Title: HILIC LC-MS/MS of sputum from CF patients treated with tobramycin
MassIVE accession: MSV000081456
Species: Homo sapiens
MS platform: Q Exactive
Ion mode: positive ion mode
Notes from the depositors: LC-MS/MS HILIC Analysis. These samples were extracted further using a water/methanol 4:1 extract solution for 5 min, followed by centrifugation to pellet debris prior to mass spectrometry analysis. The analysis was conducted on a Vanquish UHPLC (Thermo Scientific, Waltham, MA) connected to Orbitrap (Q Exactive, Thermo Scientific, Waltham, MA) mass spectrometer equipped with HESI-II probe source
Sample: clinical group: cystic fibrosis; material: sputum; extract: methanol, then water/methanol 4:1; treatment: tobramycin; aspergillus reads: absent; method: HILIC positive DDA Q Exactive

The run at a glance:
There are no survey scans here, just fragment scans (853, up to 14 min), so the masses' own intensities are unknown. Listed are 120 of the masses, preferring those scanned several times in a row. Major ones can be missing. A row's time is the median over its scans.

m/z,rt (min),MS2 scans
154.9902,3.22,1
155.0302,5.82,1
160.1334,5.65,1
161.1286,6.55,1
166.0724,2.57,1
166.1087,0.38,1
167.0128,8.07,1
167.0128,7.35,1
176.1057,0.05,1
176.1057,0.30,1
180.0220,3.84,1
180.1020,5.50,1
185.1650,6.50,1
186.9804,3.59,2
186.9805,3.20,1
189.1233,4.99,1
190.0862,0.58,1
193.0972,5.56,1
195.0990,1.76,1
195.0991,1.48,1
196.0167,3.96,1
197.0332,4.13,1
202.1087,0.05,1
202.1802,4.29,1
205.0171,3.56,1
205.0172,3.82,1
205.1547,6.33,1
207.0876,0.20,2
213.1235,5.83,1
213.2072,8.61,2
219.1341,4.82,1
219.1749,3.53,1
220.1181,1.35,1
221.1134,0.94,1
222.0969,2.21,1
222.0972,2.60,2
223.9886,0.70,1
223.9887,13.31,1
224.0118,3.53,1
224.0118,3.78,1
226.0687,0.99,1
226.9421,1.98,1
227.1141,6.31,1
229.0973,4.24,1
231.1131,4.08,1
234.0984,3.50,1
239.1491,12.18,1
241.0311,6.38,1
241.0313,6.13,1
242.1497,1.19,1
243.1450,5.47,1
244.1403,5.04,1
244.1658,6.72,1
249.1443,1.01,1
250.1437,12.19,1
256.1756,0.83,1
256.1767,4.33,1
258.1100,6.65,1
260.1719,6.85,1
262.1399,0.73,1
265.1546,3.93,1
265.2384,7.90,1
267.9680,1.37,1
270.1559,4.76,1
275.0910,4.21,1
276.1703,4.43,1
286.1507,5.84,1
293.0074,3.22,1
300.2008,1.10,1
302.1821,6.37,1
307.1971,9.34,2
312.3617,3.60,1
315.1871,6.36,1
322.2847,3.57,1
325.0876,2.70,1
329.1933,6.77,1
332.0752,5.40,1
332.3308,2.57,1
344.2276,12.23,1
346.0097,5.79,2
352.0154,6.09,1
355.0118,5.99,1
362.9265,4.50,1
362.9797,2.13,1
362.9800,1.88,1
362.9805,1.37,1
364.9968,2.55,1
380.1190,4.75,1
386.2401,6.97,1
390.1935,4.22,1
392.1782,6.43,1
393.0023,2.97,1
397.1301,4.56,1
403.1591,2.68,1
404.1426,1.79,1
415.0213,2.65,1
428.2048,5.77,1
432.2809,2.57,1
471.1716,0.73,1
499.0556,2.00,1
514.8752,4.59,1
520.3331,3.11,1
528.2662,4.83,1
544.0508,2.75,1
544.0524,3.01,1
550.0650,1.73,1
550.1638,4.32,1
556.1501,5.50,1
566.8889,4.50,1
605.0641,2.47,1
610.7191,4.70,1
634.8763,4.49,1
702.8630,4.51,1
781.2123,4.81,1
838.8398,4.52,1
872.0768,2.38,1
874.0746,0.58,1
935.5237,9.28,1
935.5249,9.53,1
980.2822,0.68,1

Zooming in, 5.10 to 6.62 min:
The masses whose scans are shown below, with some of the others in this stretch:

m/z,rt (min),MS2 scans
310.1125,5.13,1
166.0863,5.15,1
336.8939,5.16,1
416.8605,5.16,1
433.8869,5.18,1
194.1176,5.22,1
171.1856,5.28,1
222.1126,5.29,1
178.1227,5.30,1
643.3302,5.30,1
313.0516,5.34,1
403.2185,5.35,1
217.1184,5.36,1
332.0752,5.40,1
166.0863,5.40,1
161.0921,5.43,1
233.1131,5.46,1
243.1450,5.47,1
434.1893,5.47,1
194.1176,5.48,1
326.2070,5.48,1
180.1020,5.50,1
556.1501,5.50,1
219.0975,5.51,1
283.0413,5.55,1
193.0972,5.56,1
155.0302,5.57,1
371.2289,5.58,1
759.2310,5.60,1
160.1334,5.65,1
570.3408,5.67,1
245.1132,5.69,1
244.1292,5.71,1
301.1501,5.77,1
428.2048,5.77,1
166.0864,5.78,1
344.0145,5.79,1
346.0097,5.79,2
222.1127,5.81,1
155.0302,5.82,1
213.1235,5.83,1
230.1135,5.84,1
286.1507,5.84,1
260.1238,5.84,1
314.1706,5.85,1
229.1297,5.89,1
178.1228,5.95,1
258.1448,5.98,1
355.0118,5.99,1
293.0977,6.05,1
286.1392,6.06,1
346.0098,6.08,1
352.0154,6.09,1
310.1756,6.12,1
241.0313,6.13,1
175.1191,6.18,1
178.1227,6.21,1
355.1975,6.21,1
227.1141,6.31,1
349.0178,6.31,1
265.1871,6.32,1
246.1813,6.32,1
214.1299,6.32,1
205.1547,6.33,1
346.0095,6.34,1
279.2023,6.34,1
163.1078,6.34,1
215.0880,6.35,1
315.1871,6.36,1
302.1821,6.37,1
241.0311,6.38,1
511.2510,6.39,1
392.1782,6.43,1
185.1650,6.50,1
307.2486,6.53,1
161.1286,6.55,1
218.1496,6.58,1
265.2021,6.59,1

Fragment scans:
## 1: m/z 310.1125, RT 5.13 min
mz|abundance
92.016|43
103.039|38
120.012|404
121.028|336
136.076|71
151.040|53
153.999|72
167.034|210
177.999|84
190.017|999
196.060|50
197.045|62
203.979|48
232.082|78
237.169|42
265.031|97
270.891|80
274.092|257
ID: Losses from the precursor: 2 H2O to 274.092. By mass alone: 136.076 C8H10NO+.

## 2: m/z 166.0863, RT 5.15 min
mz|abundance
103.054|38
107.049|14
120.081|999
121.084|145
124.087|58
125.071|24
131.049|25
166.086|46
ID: C9H11NO2, seen as [M+H]+; assigned to Phenylalanine, NC(Cc1ccccc1)C(=O)O. Estimated probability 0.92.
Chance of each structure for C9H11NO2 [M+H]+: Phenylalanine, NC(Cc1ccccc1)C(=O)O: 0.92; something else: 0.08
Fragment ions: m/z 120.081 C8H10N+ phenylalanine immonium; m/z 166.086 C9H12NO2+ precursor

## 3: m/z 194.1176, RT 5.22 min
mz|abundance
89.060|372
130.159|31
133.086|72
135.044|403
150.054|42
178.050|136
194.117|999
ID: Ion C11H16NO2+, likely [M+H]+ of C11H15NO2; structure open. Estimated probability 0.93.
Fragment ions: m/z 135.044 C8H7O2+ (loss of C3H9N); m/z 150.054 C8H8NO2+ (loss of C3H8); m/z 194.117 C11H16NO2+ precursor

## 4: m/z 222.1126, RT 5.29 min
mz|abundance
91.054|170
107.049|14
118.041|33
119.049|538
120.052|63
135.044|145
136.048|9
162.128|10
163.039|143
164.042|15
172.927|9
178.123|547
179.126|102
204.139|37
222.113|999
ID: Composition C12H16NO3+; not identified further. Estimated probability 1.00.
Fragment ions: m/z 91.054 C7H7+ (loss of C5H9NO3); m/z 119.049 C8H7O+ (loss of C4H9NO2); m/z 135.044 C8H7O2+ (loss of C4H9NO); m/z 163.039 C9H7O3+ (loss of C3H9N); m/z 178.123 C11H16NO+ (loss of CO2); m/z 222.113 C12H16NO3+ precursor

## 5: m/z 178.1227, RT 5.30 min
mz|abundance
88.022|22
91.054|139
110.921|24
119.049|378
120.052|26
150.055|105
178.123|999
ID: Composition C11H16NO+; not identified further. Estimated probability 1.00.
Chance of each structure for C11H16NO [M]+: [(E)-2-(4-hydroxyphenyl)ethenyl]-trimethylazanium, C[N+](C)(C)C=Cc1ccc(O)cc1: 0.12; trimethyl(phenacyl)azanium, C[N+](C)(C)CC(=O)c1ccccc1: 0.10; trimethyl-(4-methylbenzoyl)azanium, Cc1ccc(C(=O)[N+](C)(C)C)cc1: 0.06; (2-formylphenyl)methyl-trimethylazanium, C[N+](C)(C)Cc1ccccc1C=O: 0.05; something else: 0.67
Fragment ions: m/z 91.054 C7H7+ (loss of C4H9NO); m/z 119.049 C8H7O+ (loss of C3H9N); m/z 178.123 C11H16NO+ precursor

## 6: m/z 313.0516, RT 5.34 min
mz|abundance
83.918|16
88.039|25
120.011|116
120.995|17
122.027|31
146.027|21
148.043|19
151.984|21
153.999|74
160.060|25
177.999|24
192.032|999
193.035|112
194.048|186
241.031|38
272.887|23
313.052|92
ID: Ion C9H17N2O6S2+, likely [M+H]+ of C9H16N2O6S2; structure open. Estimated probability 0.84.
Chance of each structure for C9H16N2O6S2 [M+H]+: CC(O)C(=O)NC(CSSCC(N)C(=O)O)C(=O)O (in silico): 0.17; CC(NC(CSSCC(N)C(=O)O)C(=O)O)C(=O)O: 0.04; something else: 0.79
Fragment ions: m/z 120.011 C3H6NO2S+ (loss of C6H11NO4S); m/z 153.999 C3H8NO2S2+ (loss of C6H9NO4); m/z 192.032 C6H10NO4S+ (loss of C3H7NO2S); m/z 194.048 C6H12NO4S+ (loss of C3H5NO2S); m/z 313.052 C9H17N2O6S2+ precursor

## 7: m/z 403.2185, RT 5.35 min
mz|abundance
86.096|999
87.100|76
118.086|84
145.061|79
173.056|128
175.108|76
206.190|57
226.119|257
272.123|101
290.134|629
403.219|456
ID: Ion C17H31N4O7+, likely [M+H]+ of C17H30N4O7; structure open. Estimated probability 1.00. Likely class: Polypeptides.
Chance of each structure for C17H30N4O7 [M+H]+: CCC(C)C(N)C(=O)NC(CC(=O)O)C(=O)NCC(=O)NC(C(=O)O)C(C)C (in silico): 0.07; CC(C)CC(N)C(=O)NC(CC(=O)O)C(=O)NCC(=O)NC(C(=O)O)C(C)C (in silico): 0.06; something else: 0.87
Fragment ions: m/z 86.096 C5H12N+; m/z 118.086 C5H12NO2+; m/z 145.061 C5H9N2O3+; m/z 173.056 C6H9N2O4+; m/z 175.108 C7H15N2O3+; m/z 206.190 C14H24N+ (loss of C3H7N3O7); m/z 226.119 C10H16N3O3+ (loss of C7H15NO4); m/z 290.134 C11H20N3O6+ (loss of C6H11NO); m/z 403.219 C17H31N4O7+ precursor

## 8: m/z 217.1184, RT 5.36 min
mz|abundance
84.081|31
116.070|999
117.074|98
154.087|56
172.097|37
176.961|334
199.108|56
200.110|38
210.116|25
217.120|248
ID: Ion C9H17N2O4+, likely [M+H]+ of C9H16N2O4; structure open. Estimated probability 0.94. Likely class: Carboxylic acids and derivatives.
Chance of each structure for C9H16N2O4 [M+H]+: H-thr-pro-oh, CC(O)C(N)C(=O)N1CCCC1C(=O)O: 0.50; something else: 0.50
Fragment ions: m/z 116.070 C5H10NO2+ (loss of C4H7NO2); m/z 154.087 C8H12NO2+ (loss of CH5NO2); m/z 199.108 C9H15N2O3+ (loss of H2O); m/z 217.120 C9H17N2O4+ precursor

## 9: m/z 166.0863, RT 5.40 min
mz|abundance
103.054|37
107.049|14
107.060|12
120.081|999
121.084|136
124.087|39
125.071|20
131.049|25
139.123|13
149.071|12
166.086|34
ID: C9H11NO2, seen as [M+H]+; assigned to Phenylalanine, NC(Cc1ccccc1)C(=O)O. Estimated probability 0.92. Likely class: Carboxylic acids and derivatives.
Chance of each structure for C9H11NO2 [M+H]+: Phenylalanine, NC(Cc1ccccc1)C(=O)O: 0.92; something else: 0.08
Fragment ions: m/z 120.081 C8H10N+ phenylalanine immonium; m/z 166.086 C9H12NO2+ precursor

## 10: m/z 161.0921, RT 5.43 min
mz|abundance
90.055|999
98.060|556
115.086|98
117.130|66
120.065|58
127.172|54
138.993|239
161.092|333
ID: Ion C6H13N2O3+, likely [M+H]+ of C6H12N2O3; structure open. Estimated probability 0.96. Likely class: Carboxylic acids and derivatives.
Chance of each structure for C6H12N2O3 [M+H]+: beta-Ala-Ala, CC(NC(=O)CCN)C(=O)O: 0.12; alanyl-L-alanine, CC(N)C(=O)NC(C)C(=O)O: 0.09; something else: 0.79
Fragment ions: m/z 90.055 C3H8NO2+ (loss of C3H5NO); m/z 98.060 C5H8NO+ (loss of CH5NO2); m/z 115.086 C5H11N2O+ (loss of CH2O2); m/z 120.065 C4H10NO3+ (loss of C2H3N); m/z 161.092 C6H13N2O3+ precursor

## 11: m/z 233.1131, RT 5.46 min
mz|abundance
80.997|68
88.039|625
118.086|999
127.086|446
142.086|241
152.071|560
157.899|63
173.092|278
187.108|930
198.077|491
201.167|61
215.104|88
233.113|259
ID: Ion C9H17N2O5+, likely [M+H]+ of C9H16N2O5; structure open. Estimated probability 0.93. Likely class: Carboxylic acids and derivatives.
Chance of each structure for C9H16N2O5 [M+H]+: Aspartyl-Valine, CC(C)C(NC(=O)C(N)CC(=O)O)C(=O)O: 0.18; something else: 0.82
Fragment ions: m/z 80.997 C4HO2+; m/z 88.039 C3H6NO2+ (loss of C6H11NO3); m/z 118.086 C5H12NO2+ (loss of C4H5NO3); m/z 127.086 C6H11N2O+ (loss of C3H6O4); m/z 142.086 C7H12NO2+ (loss of C2H5NO3); m/z 152.071 C8H10NO2+; m/z 173.092 C7H13N2O3+ (loss of C2H4O2); m/z 187.108 C8H15N2O3+ (loss of CH2O2); m/z 198.077 C9H12NO4+ (loss of H2O + NH3); m/z 233.113 C9H17N2O5+ precursor

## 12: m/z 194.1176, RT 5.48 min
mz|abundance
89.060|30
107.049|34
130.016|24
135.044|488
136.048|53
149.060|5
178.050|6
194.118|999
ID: Composition C11H16NO2+; not identified further. Estimated probability 0.99.
Fragment ions: m/z 107.049 C7H7O+ (loss of C4H9NO); m/z 135.044 C8H7O2+ (loss of C3H9N); m/z 194.118 C11H16NO2+ precursor

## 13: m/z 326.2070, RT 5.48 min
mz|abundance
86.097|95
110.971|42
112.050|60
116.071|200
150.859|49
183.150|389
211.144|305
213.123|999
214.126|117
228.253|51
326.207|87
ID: Ion C16H28N3O4+, likely [M+H]+ of C16H27N3O4; structure open. Estimated probability 0.98. Likely class: Polypeptides.
Chance of each structure for C16H27N3O4 [M+H]+: Ile-Pro-Pro, CCC(C)C(N)C(=O)N1CCCC1C(=O)N1CCCC1C(=O)O: 0.47; Leu-Pro-Pro, CC(C)CC(N)C(=O)N1CCCC1C(=O)N1CCCC1C(=O)O: 0.32; something else: 0.21
Fragment ions: m/z 86.097 C5H12N+; m/z 112.050 C4H6N3O+; m/z 116.071 C5H10NO2+; m/z 183.150 C10H19N2O+ (loss of C6H9NO3); m/z 211.144 C11H19N2O2+ (loss of C5H9NO2); m/z 213.123 C10H17N2O3+ (loss of C6H11NO); m/z 326.207 C16H28N3O4+ precursor

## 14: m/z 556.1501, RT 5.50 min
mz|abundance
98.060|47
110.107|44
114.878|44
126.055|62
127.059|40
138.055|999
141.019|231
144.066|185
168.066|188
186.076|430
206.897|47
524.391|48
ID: Composition C20H30NO17+; not identified further. Estimated probability 0.97. Likely class: Organooxygen compounds.
Fragment ions: m/z 98.060 C5H8NO+; m/z 126.055 C6H8NO2+; m/z 138.055 C7H8NO2+; m/z 141.019 C6H5O4+; m/z 144.066 C6H10NO3+; m/z 168.066 C8H10NO3+; m/z 186.076 C8H12NO4+

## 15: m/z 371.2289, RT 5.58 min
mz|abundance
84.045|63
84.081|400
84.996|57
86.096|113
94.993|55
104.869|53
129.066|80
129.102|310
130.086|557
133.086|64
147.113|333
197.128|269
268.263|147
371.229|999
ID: Composition C17H31N4O5+; not identified further. Estimated probability 1.00. Likely class: Polypeptides.
Chance of each structure: Pyroglutamylisoleucyllysine, CCC(C)C(NC(=O)C1CCC(=O)N1)C(=O)NC(CCCCN)C(=O)O as [M+H]+: 0.22; PyroGlu-Leu-Lys, CC(C)CC(NC(=O)C1CCC(=O)N1)C(=O)NC(CCCCN)C(=O)O as [M+H]+: 0.07; glutamylisoleucyllysine, CCC(C)C(NC(=O)C(N)CCC(=O)O)C(=O)NC(CCCCN)C(=O)O as [M+H-H2O]+: 0.04; glutamylleucyllysine, CC(C)CC(NC(=O)C(N)CCC(=O)O)C(=O)NC(CCCCN)C(=O)O as [M+H-H2O]+: 0.04; something else: 0.63
Fragment ions: m/z 84.045 C4H6NO+; m/z 84.081 C5H10N+; m/z 86.096 C5H12N+; m/z 129.066 C5H9N2O2+; m/z 129.102 C6H13N2O+; m/z 130.086 C6H12NO2+; m/z 147.113 C6H15N2O2+; m/z 197.128 C10H17N2O2+ (loss of C7H14N2O3); m/z 371.229 C17H31N4O5+ precursor

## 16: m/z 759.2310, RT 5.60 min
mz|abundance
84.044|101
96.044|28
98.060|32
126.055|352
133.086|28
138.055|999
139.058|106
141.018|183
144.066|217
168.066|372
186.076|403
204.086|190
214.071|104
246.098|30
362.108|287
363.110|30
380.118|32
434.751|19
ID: Composition C28H43N2O22+; not identified further. Estimated probability 0.94. Likely class: Organooxygen compounds.
Chance of each structure: CC(=O)NC1C(O)OC(CO)C(O)C1OC1OC(C(=O)O)C(OC2OC(CO)C(O)C(OC3OC(C(=O)O)=CC(O)C3O)C2NC(C)=O)C(O)C1O as [M+H]+: 0.18; beta-GlcpA-(1->3)-GlcpNAc-(1->4)-GlcpA-(1->3)-GlcpNAc, CC(=O)NC1C(O)OC(CO)C(O)C1OC1OC(C(=O)O)C(OC2OC(CO)C(O)C(OC3OC(C(=O)O)C(O)C(O)C3O)C2NC(C)=O)C(O)C1O as [M+H-H2O]+: 0.06; CC(=O)NC1C(O)OC(CO)C(OC2OC(C(=O)O)C(OC3OC(CO)C(OC4OC(C(=O)O)=CC(O)C4O)C(O)C3NC(C)=O)C(O)C2O)C1O as [M+H]+: 0.05; something else: 0.71
Fragment ions: m/z 84.044 C4H6NO+; m/z 126.055 C6H8NO2+; m/z 138.055 C7H8NO2+; m/z 141.018 C6H5O4+; m/z 144.066 C6H10NO3+; m/z 168.066 C8H10NO3+; m/z 186.076 C8H12NO4+; m/z 204.086 C8H14NO5+; m/z 214.071 C9H12NO5+; m/z 362.108 C14H20NO10+

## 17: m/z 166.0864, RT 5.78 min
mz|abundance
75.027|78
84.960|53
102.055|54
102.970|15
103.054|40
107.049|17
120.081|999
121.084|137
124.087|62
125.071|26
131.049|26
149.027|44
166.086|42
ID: C9H11NO2, seen as [M+H]+; assigned to Phenylalanine, NC(Cc1ccccc1)C(=O)O. Estimated probability 0.90.
Chance of each structure for C9H11NO2 [M+H]+: Phenylalanine, NC(Cc1ccccc1)C(=O)O: 0.90; something else: 0.10
Fragment ions: m/z 102.055 C4H8NO2+ (loss of C5H4); m/z 120.081 C8H10N+ phenylalanine immonium; m/z 166.086 C9H12NO2+ precursor

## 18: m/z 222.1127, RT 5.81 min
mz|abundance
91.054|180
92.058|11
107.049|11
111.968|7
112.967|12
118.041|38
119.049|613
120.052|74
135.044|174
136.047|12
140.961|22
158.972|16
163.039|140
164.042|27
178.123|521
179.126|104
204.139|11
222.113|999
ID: Composition C12H16NO3+; not identified further. Estimated probability 1.00.
Fragment ions: m/z 91.054 C7H7+ (loss of C5H9NO3); m/z 119.049 C8H7O+ (loss of C4H9NO2); m/z 135.044 C8H7O2+ (loss of C4H9NO); m/z 163.039 C9H7O3+ (loss of C3H9N); m/z 178.123 C11H16NO+ (loss of CO2); m/z 222.113 C12H16NO3+ precursor

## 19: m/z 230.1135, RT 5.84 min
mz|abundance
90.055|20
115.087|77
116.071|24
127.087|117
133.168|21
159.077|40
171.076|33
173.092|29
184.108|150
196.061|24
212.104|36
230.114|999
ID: Composition C9H16N3O4+; not identified further. Estimated probability 1.00.
Fragment ions: m/z 90.055 C3H8NO2+ (loss of C6H8N2O2); m/z 115.087 C5H11N2O+ (loss of C4H5NO3); m/z 116.071 C5H10NO2+ (loss of C4H6N2O2); m/z 127.087 C6H11N2O+ (loss of C3H5NO3); m/z 159.077 C6H11N2O3+ (loss of C3H5NO); m/z 171.076 C7H11N2O3+ (loss of C2H5NO); m/z 173.092 C7H13N2O3+ (loss of C2H3NO); m/z 184.108 C8H14N3O2+ (loss of CH2O2); m/z 212.104 C9H14N3O3+ (loss of H2O); m/z 230.114 C9H16N3O4+ precursor

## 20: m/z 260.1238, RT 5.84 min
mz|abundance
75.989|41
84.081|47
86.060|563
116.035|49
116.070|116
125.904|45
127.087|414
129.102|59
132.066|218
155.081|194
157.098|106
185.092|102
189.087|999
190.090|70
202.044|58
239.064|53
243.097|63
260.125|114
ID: Ion C10H18N3O5+, likely [M+H]+ of C10H17N3O5; structure open. Estimated probability 0.97. Likely class: Carboxylic acids and derivatives.
Chance of each structure for C10H17N3O5 [M+H]+: CC(N)C(=O)N1CC(O)CC1C(=O)NCC(=O)O: 0.27; something else: 0.73
Fragment ions: m/z 84.081 C5H10N+ (loss of C5H8N2O5); m/z 86.060 C4H8NO+ (loss of C6H10N2O4); m/z 116.035 C4H6NO3+ (loss of C6H12N2O2); m/z 116.070 C5H10NO2+ (loss of C5H8N2O3); m/z 127.087 C6H11N2O+ (loss of C4H7NO4); m/z 129.102 C6H13N2O+ (loss of C4H5NO4); m/z 132.066 C5H10NO3+ (loss of C5H8N2O2); m/z 155.081 C7H11N2O2+ (loss of C3H7NO3); m/z 157.098 C7H13N2O2+ (loss of C3H5NO3); m/z 185.092 C8H13N2O3+ (loss of C2H5NO2); m/z 189.087 C7H13N2O4+ (loss of C3H5NO); m/z 243.097 C10H15N2O5+ (loss of NH3); m/z 260.125 C10H18N3O5+ precursor

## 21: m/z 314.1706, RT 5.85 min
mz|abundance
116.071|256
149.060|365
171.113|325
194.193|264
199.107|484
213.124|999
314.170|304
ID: Tentatively Thr-Pro-Pro, CC(O)C(N)C(=O)N1CCCC1C(=O)N1CCCC1C(=O)O or a related isomer (C14H23N3O5, [M+H]+). Estimated probability 0.54. Likely class: Polypeptides.
Fragment ions: m/z 116.071 C5H10NO2+ (loss of C9H14N2O3); m/z 149.060 C9H9O2+ (loss of C5H15N3O3); m/z 171.113 C8H15N2O2+ (loss of C6H9NO3); m/z 199.107 C9H15N2O3+ (loss of C5H9NO2); m/z 213.124 C10H17N2O3+ (loss of C4H7NO2); m/z 314.170 C14H24N3O5+ precursor

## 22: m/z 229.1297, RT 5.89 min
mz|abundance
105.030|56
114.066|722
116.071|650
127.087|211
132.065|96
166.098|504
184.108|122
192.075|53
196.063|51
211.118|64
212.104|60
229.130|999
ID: Ion C9H17N4O3+, likely [M+H]+ of C9H16N4O3; structure open. Estimated probability 0.98. Likely class: Carboxylic acids and derivatives.
Chance of each structure for C9H16N4O3 [M+H]+: CC1NC(=NCCCC(N)C(=O)O)N=C1O: 0.47; something else: 0.53
Fragment ions: m/z 105.030 C2H5N2O3+ (loss of C7H12N2); m/z 114.066 C4H8N3O+ (loss of C5H9NO2); m/z 116.071 C5H10NO2+ (loss of C4H7N3O); m/z 127.087 C6H11N2O+ (loss of C3H6N2O2); m/z 132.065 C5H10NO3+ (loss of C4H7N3); m/z 166.098 C8H12N3O+ (loss of CH5NO2); m/z 184.108 C8H14N3O2+ (loss of CH3NO); m/z 211.118 C9H15N4O2+ (loss of H2O); m/z 212.104 C9H14N3O3+ (loss of NH3); m/z 229.130 C9H17N4O3+ precursor

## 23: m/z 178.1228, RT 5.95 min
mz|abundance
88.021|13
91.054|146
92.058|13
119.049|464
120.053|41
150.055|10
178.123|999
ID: Composition C11H16NO+; not identified further. Estimated probability 1.00.
Fragment ions: m/z 91.054 C7H7+ (loss of C4H9NO); m/z 119.049 C8H7O+ (loss of C3H9N); m/z 178.123 C11H16NO+ precursor

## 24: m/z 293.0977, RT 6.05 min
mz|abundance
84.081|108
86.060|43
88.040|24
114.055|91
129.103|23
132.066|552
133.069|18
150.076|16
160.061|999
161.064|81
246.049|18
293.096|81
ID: EDTA, C10H16N2O8, [M+H]+, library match (level 2). SMILES C(C(=O)O)N(CCN(CC(=O)O)CC(=O)O)CC(=O)O. Compound class: Carboxylic acids and derivatives.
Fragment ions: m/z 86.060 C4H8NO+; m/z 88.040 C3H6NO2+; m/z 114.055 C5H8NO2+ (loss of C5H9NO6); m/z 132.066 C5H10NO3+ (loss of C5H7NO5); m/z 160.061 C6H10NO4+ (loss of C4H7NO4); m/z 293.096 C10H17N2O8+ precursor

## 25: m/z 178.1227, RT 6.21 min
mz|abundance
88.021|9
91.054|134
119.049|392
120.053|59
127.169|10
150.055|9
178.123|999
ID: Composition C11H16NO+; not identified further. Estimated probability 1.00.
Fragment ions: m/z 91.054 C7H7+ (loss of C4H9NO); m/z 119.049 C8H7O+ (loss of C3H9N); m/z 178.123 C11H16NO+ precursor

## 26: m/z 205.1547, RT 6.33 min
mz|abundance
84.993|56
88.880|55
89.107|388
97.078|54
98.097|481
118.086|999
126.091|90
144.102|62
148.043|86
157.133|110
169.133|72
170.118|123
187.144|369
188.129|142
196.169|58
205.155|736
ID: Ion C9H21N2O3+, likely [M+H]+ of C9H20N2O3; structure open. Estimated probability 0.77.
Chance of each structure for C9H20N2O3 [M+H]+: N-(3-aminopropyl)-2,4-dihydroxy-3,3-dimethylbutanamide, CC(C)(CO)C(O)C(=O)NCCCN: 0.10; NCCCCNC(=O)CC(O)CCO (in silico): 0.04; CC(CO)(CO)C(=O)NCCCCN (in silico): 0.03; something else: 0.83
Fragment ions: m/z 84.993 C3HO3+; m/z 89.107 C4H13N2+ (loss of C5H8O3); m/z 98.097 C6H12N+ (loss of C3H9NO3); m/z 118.086 C5H12NO2+ (loss of C4H9NO); m/z 126.091 C7H12NO+; m/z 144.102 C7H14NO2+ (loss of C2H7NO); m/z 157.133 C8H17N2O+ (loss of CH4O2); m/z 169.133 C9H17N2O+ (loss of 2 H2O); m/z 170.118 C9H16NO2+ (loss of H2O + NH3); m/z 187.144 C9H19N2O2+ (loss of H2O); m/z 188.129 C9H18NO3+ (loss of NH3); m/z 205.155 C9H21N2O3+ precursor

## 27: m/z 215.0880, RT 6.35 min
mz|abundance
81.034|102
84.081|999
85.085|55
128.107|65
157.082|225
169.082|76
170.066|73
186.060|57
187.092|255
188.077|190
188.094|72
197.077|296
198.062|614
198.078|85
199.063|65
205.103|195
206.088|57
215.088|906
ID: Losses from the precursor: NH3 to 198.062, H2O to 197.077, HCN to 188.077, CO to 187.092.

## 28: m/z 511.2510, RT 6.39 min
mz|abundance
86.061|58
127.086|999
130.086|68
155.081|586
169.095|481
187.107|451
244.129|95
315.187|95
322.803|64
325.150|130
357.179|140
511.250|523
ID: Ion C22H35N6O8+, likely [M+H]+ of C22H34N6O8; structure open. Estimated probability 0.98. Likely class: Polypeptides.
Chance of each structure for C22H34N6O8 [M+H]+: CC(NC(=O)C1CCCN1C(=O)CNC(=O)C1CC(O)CN1C(=O)C1CCCN1C(=O)CN)C(=O)O: 0.44; something else: 0.56
Fragment ions: m/z 86.061 C4H8NO+; m/z 127.086 C6H11N2O+; m/z 130.086 C6H12NO2+; m/z 155.081 C7H11N2O2+; m/z 187.107 C8H15N2O3+; m/z 244.129 C10H18N3O4+; m/z 315.187 C10H27N4O7+ (loss of C12H8N2O); m/z 325.150 C14H21N4O5+ (loss of C8H14N2O3); m/z 511.250 C22H35N6O8+ precursor

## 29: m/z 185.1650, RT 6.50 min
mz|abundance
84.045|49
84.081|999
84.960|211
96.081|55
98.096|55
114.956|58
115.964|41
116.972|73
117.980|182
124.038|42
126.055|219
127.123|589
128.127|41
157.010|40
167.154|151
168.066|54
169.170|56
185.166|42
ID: Ion formula probably C10H21N2O+. The call may need more than this one scan. Estimated probability 0.82.
Fragment ions: m/z 84.045 C4H6NO+ (loss of C6H15N); m/z 84.081 C5H10N+ (loss of C5H11NO); m/z 96.081 C6H10N+ (loss of C4H11NO); m/z 98.096 C6H12N+ (loss of C4H9NO); m/z 127.123 C7H15N2+ (loss of C3H6O); m/z 167.154 C10H19N2+ (loss of H2O); m/z 185.166 C10H21N2O+ precursor

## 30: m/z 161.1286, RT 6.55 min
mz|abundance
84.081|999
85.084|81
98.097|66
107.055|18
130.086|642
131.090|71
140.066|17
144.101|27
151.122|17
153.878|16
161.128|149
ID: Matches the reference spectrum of N-Methyllysine. Formula C7H16N2O2, ion [M+H]+, structure CNCCCCC(N)C(=O)O. Regioisomers cannot be ruled out by MS2. (Organic acids and derivatives / Carboxylic acids and derivatives).
Fragment ions: m/z 84.081 C5H10N+ (loss of C2H7NO2); m/z 98.097 C6H12N+ (loss of CH5NO2); m/z 130.086 C6H12NO2+ (loss of CH5N); m/z 144.101 C7H14NO2+ (loss of NH3); m/z 161.128 C7H17N2O2+ precursor

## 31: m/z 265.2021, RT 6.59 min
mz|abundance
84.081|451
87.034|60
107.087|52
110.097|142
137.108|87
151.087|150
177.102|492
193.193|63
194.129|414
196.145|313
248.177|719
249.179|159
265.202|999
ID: Ion formula probably C14H25N4O+. Estimated probability 0.59.
Fragment ions: m/z 84.081 C5H10N+ (loss of C9H15N3O); m/z 110.097 C7H12N+ (loss of C7H13N3O); m/z 137.108 C8H13N2+ (loss of C6H12N2O); m/z 151.087 C8H11N2O+ (loss of C6H14N2); m/z 177.102 C10H13N2O+ (loss of C4H12N2); m/z 194.129 C10H16N3O+ (loss of C4H9N); m/z 196.145 C10H18N3O+ (loss of C4H7N); m/z 248.177 C14H22N3O+ (loss of NH3); m/z 265.202 C14H25N4O+ precursor

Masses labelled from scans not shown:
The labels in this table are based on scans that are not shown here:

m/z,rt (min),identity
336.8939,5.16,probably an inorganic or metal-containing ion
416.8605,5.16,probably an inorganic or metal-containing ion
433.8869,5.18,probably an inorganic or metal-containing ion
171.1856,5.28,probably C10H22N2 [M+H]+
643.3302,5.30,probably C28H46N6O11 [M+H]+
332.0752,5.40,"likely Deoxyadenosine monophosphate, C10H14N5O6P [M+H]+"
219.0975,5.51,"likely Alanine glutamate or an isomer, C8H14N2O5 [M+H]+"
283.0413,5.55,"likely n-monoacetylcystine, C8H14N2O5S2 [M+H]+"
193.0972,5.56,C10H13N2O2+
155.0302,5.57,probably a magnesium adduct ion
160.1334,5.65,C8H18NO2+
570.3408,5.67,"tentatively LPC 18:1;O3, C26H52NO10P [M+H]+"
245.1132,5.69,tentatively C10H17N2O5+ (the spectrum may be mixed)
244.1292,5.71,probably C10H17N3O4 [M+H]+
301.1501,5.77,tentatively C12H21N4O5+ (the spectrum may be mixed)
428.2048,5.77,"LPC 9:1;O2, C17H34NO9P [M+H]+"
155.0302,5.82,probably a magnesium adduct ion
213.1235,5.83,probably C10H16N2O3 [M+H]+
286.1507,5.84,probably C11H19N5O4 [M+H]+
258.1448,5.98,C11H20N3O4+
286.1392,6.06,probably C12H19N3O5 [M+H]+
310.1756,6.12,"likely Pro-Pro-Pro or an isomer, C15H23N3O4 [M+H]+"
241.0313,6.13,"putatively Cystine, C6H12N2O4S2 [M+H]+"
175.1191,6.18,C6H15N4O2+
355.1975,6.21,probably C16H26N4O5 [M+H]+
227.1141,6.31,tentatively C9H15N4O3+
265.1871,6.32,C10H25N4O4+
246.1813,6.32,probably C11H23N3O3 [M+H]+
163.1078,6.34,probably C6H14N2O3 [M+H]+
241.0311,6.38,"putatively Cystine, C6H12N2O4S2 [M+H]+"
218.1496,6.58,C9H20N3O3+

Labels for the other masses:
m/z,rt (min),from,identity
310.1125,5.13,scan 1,no label
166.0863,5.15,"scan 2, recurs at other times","Phenylalanine, C9H11NO2 [M+H]+ (perhaps background, or a peak's tail)"
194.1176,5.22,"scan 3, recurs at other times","probably C11H15NO2 [M+H]+ (perhaps background, or a peak's tail)"
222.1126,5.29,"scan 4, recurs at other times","C12H16NO3+ (perhaps background, or a peak's tail)"
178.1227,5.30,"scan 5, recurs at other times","C11H16NO+ (perhaps background, or a peak's tail)"
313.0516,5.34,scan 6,probably C9H16N2O6S2 [M+H]+
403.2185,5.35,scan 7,probably C17H30N4O7 [M+H]+
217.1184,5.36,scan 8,probably C9H16N2O4 [M+H]+
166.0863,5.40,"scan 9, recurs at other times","Phenylalanine, C9H11NO2 [M+H]+ (perhaps background, or a peak's tail)"
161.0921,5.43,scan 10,probably C6H12N2O3 [M+H]+
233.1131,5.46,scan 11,probably C9H16N2O5 [M+H]+
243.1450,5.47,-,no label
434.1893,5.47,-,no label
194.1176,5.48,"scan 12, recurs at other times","C11H16NO2+ (perhaps background, or a peak's tail)"
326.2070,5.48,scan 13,probably C16H27N3O4 [M+H]+
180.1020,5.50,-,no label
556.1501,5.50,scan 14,C20H30NO17+
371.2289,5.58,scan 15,C17H31N4O5+
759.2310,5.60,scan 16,C28H43N2O22+
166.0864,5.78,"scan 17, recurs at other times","Phenylalanine, C9H11NO2 [M+H]+ (perhaps background, or a peak's tail)"
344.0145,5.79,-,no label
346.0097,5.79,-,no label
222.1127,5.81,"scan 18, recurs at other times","C12H16NO3+ (perhaps background, or a peak's tail)"
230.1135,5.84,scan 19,C9H16N3O4+
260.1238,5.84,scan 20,probably C10H17N3O5 [M+H]+
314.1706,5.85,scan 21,"tentatively Thr-Pro-Pro or an isomer, C14H23N3O5 [M+H]+"
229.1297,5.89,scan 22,probably C9H16N4O3 [M+H]+
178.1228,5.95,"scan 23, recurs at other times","C11H16NO+ (perhaps background, or a peak's tail)"
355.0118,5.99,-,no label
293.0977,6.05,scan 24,"putatively EDTA, C10H16N2O8 [M+H]+, usually a lab contaminant"
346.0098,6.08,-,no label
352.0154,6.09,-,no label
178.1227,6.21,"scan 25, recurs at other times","C11H16NO+ (perhaps background, or a peak's tail)"
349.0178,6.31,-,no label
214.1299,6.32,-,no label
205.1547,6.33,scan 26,probably C9H20N2O3 [M+H]+
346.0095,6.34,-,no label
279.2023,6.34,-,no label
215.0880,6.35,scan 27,no label
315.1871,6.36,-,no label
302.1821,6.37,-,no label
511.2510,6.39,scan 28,probably C22H34N6O8 [M+H]+
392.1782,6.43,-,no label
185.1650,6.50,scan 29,tentatively C10H21N2O+
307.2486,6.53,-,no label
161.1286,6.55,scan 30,"putatively N-Methyllysine, C7H16N2O2 [M+H]+"
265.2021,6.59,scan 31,tentatively C14H25N4O+